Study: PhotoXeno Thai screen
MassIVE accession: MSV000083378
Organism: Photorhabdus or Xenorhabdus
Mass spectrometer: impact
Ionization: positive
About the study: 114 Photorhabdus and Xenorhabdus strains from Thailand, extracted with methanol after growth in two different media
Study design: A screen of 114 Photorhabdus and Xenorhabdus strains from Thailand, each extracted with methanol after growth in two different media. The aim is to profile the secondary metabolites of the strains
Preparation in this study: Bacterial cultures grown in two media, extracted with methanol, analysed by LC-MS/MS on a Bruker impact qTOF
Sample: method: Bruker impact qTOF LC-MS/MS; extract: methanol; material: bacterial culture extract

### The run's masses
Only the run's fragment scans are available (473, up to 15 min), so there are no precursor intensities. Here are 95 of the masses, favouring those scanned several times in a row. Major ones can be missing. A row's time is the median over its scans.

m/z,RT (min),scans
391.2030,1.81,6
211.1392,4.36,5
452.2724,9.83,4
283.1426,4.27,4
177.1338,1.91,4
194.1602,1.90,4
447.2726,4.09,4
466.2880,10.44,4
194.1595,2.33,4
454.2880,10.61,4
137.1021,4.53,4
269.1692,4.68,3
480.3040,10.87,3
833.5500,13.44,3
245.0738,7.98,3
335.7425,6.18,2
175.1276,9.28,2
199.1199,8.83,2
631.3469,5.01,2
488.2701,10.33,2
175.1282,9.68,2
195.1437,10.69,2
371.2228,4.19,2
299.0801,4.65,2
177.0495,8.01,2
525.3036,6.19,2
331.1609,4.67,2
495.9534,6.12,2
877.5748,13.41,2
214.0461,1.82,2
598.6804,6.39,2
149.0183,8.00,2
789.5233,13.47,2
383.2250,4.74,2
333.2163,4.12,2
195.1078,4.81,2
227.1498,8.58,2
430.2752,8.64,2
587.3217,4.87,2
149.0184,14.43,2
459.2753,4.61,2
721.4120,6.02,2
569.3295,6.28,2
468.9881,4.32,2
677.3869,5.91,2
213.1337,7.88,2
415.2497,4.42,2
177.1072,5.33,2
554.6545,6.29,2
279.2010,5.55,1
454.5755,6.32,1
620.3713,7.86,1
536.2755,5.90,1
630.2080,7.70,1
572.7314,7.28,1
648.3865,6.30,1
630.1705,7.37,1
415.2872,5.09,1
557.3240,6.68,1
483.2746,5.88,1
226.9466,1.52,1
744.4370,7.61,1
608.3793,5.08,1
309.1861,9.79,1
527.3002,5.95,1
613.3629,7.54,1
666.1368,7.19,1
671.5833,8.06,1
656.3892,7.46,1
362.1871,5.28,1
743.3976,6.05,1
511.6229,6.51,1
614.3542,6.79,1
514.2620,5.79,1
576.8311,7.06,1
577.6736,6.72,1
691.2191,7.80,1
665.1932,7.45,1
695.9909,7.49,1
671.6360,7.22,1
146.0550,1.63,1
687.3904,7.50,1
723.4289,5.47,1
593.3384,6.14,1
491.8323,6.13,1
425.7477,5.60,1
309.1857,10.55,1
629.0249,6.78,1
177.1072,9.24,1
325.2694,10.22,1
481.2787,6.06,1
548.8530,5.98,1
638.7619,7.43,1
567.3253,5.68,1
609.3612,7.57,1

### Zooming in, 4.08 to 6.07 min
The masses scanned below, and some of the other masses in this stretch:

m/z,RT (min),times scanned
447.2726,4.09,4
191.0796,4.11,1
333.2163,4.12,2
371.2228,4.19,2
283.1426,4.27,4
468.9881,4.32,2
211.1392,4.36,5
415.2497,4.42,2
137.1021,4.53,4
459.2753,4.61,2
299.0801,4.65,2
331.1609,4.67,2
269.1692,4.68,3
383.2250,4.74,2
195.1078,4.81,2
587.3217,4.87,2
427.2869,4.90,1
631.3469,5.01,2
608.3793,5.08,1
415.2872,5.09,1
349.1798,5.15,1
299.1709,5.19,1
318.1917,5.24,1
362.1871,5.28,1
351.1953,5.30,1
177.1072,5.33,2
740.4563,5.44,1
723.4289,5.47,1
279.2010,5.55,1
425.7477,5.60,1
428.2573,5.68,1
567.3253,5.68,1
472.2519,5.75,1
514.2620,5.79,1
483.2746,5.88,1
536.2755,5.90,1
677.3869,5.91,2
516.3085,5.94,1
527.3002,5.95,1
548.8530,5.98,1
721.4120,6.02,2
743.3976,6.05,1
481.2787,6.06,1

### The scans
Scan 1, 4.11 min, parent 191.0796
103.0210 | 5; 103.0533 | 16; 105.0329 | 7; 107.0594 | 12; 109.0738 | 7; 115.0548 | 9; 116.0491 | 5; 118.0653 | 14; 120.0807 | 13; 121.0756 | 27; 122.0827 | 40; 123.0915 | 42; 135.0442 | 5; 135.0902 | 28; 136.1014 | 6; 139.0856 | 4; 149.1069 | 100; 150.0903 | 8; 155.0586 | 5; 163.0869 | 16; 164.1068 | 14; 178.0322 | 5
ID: Best ion formula, uncertain: C10H11N2O2+. This ion alone may not settle the call. (p = 0.51).
Peak assignments:
103.0533 = C8H7+
105.0329 = C7H5O+
107.0594 = C6H7N2+
109.0738 = C6H9N2+
115.0548 = C9H7+
116.0491 = C8H6N+
118.0653 = C8H8N+
120.0807 = C8H10N+
121.0756 = C7H9N2+
135.0442 = C8H7O2+
135.0902 = C8H11N2+
155.0586 = C10H7N2+
163.0869 = C9H11N2O+

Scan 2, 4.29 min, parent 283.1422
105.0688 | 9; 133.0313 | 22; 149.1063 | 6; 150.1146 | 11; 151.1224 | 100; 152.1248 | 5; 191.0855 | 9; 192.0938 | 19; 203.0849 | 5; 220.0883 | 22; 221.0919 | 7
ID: Likely calcium adduct ion: CaC10H27O6+. (p = 0.52)

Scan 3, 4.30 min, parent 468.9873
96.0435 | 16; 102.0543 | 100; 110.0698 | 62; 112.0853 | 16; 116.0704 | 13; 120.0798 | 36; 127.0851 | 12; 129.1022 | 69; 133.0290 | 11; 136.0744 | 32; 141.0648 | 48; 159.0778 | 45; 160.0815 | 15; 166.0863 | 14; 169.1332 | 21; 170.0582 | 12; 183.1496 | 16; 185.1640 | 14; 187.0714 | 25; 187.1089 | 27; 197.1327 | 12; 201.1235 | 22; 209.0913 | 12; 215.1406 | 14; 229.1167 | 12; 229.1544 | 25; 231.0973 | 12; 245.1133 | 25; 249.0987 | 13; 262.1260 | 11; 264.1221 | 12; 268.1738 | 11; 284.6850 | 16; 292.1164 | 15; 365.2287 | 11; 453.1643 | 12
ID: Small ions: 116.0704 C5H10NO2+, 102.0543 C4H8NO2+. Formula: undetermined. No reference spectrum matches.

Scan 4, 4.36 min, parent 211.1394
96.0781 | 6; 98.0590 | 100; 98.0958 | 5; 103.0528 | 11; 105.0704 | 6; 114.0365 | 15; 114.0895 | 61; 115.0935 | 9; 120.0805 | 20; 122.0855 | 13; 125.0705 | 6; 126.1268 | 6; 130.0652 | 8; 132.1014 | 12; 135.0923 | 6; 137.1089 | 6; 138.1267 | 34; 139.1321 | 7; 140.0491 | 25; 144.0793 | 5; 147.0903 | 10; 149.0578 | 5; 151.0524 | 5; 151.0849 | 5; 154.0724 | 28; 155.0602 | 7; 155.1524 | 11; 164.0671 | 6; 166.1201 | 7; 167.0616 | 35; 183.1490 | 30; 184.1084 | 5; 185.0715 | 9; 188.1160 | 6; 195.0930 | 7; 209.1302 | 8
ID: Small ions: 155.1524 C9H19N2+, 126.1268 C8H16N+, 98.0958 C6H12N+. Formula: undetermined. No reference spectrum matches.

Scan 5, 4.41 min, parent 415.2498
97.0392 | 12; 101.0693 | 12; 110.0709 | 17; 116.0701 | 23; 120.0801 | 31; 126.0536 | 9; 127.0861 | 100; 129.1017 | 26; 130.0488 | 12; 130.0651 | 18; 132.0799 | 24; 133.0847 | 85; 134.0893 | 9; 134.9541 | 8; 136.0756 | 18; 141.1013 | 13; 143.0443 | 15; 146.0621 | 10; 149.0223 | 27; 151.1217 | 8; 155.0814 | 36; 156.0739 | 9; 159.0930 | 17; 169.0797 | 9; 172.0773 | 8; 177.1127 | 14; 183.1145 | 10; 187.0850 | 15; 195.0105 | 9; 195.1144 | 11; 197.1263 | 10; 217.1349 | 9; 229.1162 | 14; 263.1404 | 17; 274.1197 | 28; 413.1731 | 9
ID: Small ions: 116.0701 C5H10NO2+, 101.0693 C4H9N2O+. Formula: undetermined. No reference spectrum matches.

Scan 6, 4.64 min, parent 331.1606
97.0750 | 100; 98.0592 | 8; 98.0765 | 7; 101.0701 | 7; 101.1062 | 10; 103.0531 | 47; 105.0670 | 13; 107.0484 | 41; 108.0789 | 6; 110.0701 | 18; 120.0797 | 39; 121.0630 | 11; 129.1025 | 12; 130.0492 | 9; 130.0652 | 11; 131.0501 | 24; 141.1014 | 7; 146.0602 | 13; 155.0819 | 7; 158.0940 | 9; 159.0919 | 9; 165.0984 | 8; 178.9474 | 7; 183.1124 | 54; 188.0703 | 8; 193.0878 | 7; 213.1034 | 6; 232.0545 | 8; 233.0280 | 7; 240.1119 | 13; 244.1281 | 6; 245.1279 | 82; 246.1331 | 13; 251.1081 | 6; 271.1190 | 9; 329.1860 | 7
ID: Small ions: 101.1062 C5H13N2+, 101.0701 C4H9N2O+. Formula: undetermined. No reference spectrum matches.

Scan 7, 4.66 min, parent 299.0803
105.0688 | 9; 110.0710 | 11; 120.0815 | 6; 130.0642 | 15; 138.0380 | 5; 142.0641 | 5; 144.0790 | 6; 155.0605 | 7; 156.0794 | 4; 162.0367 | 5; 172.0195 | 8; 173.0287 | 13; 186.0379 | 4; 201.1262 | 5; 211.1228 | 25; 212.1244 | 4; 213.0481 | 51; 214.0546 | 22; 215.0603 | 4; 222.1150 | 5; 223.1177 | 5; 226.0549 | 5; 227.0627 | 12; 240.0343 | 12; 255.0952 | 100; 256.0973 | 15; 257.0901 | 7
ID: Best ion formula, uncertain: C16H15N2O2S+. (p = 0.72).
Peak assignments:
105.0688 = C8H9+
120.0815 = C8H10N+
130.0642 = C9H8N+
138.0380 = C7H8NS+
142.0641 = C10H8N+
155.0605 = C10H7N2+
156.0794 = C11H10N+
162.0367 = C9H8NS+
172.0195 = C10H6NS+
186.0379 = C11H8NS+
211.1228 = C14H15N2+
213.0481 = C12H9N2S+
227.0627 = C13H11N2S+
255.0952 = C15H15N2S+

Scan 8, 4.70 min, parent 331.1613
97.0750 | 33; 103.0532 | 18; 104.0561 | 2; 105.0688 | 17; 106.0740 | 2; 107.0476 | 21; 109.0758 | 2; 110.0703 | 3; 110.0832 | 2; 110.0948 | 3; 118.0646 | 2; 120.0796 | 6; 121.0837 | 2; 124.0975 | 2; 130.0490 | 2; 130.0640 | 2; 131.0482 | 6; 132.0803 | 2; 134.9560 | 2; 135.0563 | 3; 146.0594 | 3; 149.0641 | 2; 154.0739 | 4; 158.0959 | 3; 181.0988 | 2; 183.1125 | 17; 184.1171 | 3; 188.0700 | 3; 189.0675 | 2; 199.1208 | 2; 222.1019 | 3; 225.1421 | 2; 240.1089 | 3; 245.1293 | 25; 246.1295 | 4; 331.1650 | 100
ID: Formula candidates: C18H23N2O4+, score 0.16. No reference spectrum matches.

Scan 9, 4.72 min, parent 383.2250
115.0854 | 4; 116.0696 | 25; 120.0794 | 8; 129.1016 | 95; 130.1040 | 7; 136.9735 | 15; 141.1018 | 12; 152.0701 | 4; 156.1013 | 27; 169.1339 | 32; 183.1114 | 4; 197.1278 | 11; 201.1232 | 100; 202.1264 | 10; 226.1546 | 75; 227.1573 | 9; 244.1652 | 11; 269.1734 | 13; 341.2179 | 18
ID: Losses from the precursor: C2H2O to 341.2179. Small ions: 116.0696 C5H10NO2+. Formula: undetermined. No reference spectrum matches.

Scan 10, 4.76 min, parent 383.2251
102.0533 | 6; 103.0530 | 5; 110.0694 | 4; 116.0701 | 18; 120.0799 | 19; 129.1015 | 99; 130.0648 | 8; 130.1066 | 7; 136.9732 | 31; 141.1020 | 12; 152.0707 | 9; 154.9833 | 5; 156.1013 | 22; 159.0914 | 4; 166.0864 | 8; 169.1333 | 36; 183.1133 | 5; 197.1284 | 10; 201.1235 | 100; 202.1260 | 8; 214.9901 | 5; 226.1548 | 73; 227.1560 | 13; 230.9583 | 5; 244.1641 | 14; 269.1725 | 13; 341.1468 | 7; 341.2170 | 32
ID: Losses from the precursor: C2H2O to 341.2170. Small ions: 130.0648 C9H8N+, 116.0701 C5H10NO2+, 102.0533 C4H8NO2+. Formula: undetermined. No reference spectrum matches.

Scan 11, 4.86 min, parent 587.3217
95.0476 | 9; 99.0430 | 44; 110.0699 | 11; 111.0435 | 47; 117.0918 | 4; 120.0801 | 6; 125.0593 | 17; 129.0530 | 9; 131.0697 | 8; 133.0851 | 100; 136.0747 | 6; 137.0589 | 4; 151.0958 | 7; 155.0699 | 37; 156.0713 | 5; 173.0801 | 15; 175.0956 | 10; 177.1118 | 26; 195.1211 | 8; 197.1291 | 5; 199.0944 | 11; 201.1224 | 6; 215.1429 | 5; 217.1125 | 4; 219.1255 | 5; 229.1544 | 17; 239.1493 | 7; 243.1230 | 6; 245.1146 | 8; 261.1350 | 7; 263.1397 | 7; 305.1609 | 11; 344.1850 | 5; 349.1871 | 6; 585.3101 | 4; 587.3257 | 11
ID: Best ion formula, uncertain: C26H51O14+. (p = 0.74).
Peak assignments:
95.0476 = C6H7O+
99.0430 = C5H7O2+
111.0435 = C6H7O2+
117.0918 = C6H13O2+
125.0593 = C7H9O2+
129.0530 = C6H9O3+
137.0589 = C8H9O2+
151.0958 = C6H15O4+
155.0699 = C8H11O3+
173.0801 = C8H13O4+
195.1211 = C8H19O5+
197.1291 = C15H17+
199.0944 = C10H15O4+
215.1429 = C15H19O+
239.1493 = C10H23O6+
243.1230 = C12H19O5+
245.1146 = C15H17O3+
263.1397 = C19H19O+
305.1609 = C14H25O7+
349.1871 = C16H29O8+
587.3257 = C26H51O14+ precursor
Ranked candidates for C26H50O14 [M+H]+:
O=C(CCCCC(=O)OCCOCCOCCOCCOCCO)OCCOCCOCCOCCOCCO (in silico) 12%
O=C(O)CCCCC(=O)OCCOCCOCCOCCOCCOCCOCCOCCOCCOCCO 3%
not listed 85%

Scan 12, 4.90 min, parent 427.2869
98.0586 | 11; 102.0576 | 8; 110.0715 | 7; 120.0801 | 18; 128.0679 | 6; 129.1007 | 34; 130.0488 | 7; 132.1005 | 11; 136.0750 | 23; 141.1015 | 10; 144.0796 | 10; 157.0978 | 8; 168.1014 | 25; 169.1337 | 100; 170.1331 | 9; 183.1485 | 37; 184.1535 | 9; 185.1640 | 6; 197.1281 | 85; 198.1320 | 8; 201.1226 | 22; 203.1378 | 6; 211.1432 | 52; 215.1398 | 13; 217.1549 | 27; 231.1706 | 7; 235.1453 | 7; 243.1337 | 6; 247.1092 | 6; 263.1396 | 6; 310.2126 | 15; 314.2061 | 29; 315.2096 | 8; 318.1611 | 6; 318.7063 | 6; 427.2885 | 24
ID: C21H39N4O5+; most likely C21H38N4O5 as [M+H]+. No structure assigned. A better scan would help confirm this. (p = 0.91).
Peak assignments:
98.0586 = C5H8NO+
110.0715 = C5H8N3+
120.0801 = C8H10N+
129.1007 = C6H13N2O+
130.0488 = C5H8NO3+
132.1005 = C6H14NO2+
136.0750 = C8H10NO+
141.1015 = C7H13N2O+
157.0978 = C7H13N2O2+
169.1337 = C9H17N2O+
183.1485 = C10H19N2O+
185.1640 = C10H21N2O+
197.1281 = C10H17N2O2+
201.1226 = C9H17N2O3+
203.1378 = C9H19N2O3+
211.1432 = C11H19N2O2+
243.1337 = C11H19N2O4+
310.2126 = C16H28N3O3+
427.2885 = C21H39N4O5+ precursor

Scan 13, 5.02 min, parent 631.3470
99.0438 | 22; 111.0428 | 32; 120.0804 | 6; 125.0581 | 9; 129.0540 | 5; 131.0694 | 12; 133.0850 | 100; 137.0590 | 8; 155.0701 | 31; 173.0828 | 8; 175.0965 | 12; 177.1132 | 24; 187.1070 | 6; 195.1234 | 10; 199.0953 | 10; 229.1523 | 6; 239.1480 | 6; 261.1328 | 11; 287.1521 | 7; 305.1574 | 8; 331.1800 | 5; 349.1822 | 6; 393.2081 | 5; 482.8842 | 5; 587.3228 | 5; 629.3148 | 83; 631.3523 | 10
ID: Best ion formula, uncertain: C28H55O15+. (p = 0.68).
Peak assignments:
99.0438 = C5H7O2+
111.0428 = C6H7O2+
125.0581 = C7H9O2+
129.0540 = C6H9O3+
137.0590 = C8H9O2+
155.0701 = C8H11O3+
195.1234 = C8H19O5+
199.0953 = C10H15O4+
239.1480 = C10H23O6+
261.1328 = C12H21O6+
305.1574 = C14H25O7+
349.1822 = C16H29O8+
393.2081 = C18H33O9+
587.3228 = C26H51O14+
631.3523 = C28H55O15+ precursor
Ranked candidates for C28H54O15 [M+H]+:
O=C(CCCCC(=O)OCCOCCOCCOCCOCCOCCO)OCCOCCOCCOCCOCCO (in silico) 15%
not listed 85%

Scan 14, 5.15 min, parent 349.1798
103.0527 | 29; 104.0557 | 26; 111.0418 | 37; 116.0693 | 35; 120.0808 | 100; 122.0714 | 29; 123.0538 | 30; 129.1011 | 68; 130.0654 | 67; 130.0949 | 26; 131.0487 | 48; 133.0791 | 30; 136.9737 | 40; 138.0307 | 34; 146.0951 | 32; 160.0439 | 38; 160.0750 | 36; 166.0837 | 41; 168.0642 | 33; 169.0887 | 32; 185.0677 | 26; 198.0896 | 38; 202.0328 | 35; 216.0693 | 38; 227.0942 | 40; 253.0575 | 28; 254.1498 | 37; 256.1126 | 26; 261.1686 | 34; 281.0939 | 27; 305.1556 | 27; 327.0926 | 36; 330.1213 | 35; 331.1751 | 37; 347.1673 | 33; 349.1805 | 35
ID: Small ions: 130.0949 C5H12N3O+, 116.0693 C5H10NO2+. Formula: undetermined. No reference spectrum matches.

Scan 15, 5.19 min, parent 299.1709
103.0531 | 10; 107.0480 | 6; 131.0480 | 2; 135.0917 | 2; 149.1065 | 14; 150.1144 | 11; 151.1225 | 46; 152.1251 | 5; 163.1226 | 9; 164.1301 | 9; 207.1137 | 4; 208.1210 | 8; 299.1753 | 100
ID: Formula candidates: C18H23N2O2+, score 0.16. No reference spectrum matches.

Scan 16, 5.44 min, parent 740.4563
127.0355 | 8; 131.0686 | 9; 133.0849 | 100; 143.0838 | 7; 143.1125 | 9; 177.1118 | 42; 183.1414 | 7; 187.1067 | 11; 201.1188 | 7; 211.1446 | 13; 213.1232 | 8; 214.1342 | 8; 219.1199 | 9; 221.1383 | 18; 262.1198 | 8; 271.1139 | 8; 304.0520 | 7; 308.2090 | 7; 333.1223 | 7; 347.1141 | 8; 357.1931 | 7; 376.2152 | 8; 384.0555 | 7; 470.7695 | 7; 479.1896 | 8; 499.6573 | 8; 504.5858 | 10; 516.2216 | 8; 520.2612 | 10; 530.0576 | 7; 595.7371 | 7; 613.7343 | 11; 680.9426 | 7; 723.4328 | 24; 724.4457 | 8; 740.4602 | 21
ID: [M+NH4]+ of C32H66O17, probably HO-PEG16-OH, OCCOCCOCCOCCOCCOCCOCCOCCOCCOCCOCCOCCOCCOCCOCCOCCO. (p = 0.81).
Peak assignments:
143.0838 = C11H11+
211.1446 = C16H19+
219.1199 = C10H19O5+
262.1198 = C18H16NO+
271.1139 = C13H19O6+
304.0520 = C7H14NO12+
723.4328 = C32H67O17+
740.4602 = C32H70NO17+ precursor
Ranked candidates for C32H66O17 [M+NH4]+:
HO-PEG16-OH, OCCOCCOCCOCCOCCOCCOCCOCCOCCOCCOCCOCCOCCOCCOCCOCCO 81%
not listed 19%

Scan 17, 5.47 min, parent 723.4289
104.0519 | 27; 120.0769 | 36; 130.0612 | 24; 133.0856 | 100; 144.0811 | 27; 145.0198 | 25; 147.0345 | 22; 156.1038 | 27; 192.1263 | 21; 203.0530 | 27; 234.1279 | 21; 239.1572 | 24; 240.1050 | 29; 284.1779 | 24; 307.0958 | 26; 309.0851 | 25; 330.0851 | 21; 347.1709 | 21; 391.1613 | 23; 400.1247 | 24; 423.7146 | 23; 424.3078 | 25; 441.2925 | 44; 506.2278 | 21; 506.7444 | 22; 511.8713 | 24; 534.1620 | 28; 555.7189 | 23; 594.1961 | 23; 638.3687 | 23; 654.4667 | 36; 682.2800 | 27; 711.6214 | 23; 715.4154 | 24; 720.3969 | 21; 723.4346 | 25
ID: Comes out with scan 16, and the two masses fit one molecule, C32H66O17, as [M+NH4]+ there and [M+H]+ here. The ion is then C32H67O17+.

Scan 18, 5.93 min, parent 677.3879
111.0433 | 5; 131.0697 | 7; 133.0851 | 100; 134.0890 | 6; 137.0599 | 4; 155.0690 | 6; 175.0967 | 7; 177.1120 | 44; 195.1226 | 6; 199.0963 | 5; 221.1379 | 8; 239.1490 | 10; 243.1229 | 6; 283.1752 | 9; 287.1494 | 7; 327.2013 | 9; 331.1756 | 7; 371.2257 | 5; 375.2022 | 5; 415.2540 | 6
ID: Formula candidates: C37H57O11+, score 0.15. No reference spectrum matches.

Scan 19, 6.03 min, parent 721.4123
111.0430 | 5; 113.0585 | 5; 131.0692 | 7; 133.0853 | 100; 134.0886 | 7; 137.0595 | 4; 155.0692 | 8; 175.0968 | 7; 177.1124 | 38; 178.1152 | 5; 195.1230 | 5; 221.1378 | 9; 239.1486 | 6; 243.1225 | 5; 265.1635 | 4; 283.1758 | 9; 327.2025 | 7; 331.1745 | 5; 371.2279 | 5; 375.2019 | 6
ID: Formula candidates: C39H61O12+, score 0.37. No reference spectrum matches.

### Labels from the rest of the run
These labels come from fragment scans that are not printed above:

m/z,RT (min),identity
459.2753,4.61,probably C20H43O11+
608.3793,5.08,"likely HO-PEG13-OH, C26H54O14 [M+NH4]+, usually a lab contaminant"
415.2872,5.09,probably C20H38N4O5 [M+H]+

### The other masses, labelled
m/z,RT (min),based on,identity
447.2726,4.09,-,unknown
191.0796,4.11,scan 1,tentatively C10H11N2O2+
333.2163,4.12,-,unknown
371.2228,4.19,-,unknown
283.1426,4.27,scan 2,probably a calcium adduct ion
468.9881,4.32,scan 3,unknown
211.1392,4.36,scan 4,unknown
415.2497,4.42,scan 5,unknown
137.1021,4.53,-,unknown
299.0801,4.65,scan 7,tentatively C16H15N2O2S+
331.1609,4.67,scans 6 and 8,unknown
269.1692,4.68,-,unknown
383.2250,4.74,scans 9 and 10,unknown
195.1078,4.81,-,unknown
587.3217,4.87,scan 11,tentatively C26H51O14+
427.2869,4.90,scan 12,probably C21H38N4O5 [M+H]+
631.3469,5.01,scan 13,tentatively C28H55O15+
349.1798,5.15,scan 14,unknown
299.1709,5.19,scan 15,unknown
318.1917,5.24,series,"likely an ethoxylated polymer, one of a series with steps of C2H4O"
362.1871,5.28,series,"likely an ethoxylated polymer, one of a series with steps of C2H4O"
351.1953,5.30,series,"likely an ethoxylated polymer, one of a series with steps of C2H4O"
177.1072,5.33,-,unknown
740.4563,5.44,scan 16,"likely HO-PEG16-OH, C32H66O17 [M+NH4]+, usually a lab contaminant"
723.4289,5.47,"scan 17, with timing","probably [M+H]+ of the molecule that gives 740.4563 (likely HO-PEG16-OH), usually a lab contaminant"
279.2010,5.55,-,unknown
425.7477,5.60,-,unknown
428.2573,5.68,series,"likely an ethoxylated polymer, one of a series with steps of C2H4O"
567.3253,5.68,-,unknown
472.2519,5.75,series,"likely an ethoxylated polymer, one of a series with steps of C2H4O"
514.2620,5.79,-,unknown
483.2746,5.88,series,"likely an ethoxylated polymer, one of a series with steps of C2H4O"
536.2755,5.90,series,"likely an ethoxylated polymer, one of a series with steps of C2H4O"
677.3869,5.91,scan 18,unknown
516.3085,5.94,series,"likely an ethoxylated polymer, one of a series with steps of C2H4O"
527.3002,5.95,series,"likely an ethoxylated polymer, one of a series with steps of C2H4O"
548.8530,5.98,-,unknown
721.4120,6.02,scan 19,unknown
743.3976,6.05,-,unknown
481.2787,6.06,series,"likely an ethoxylated polymer, one of a series with steps of C2H4O"

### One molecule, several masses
- At 5.44 min, 2 masses probably come from one molecule, likely HO-PEG16-OH (C32H66O17), usually a lab contaminant: 740.4563 [M+NH4]+ and 723.4289 [M+H]+.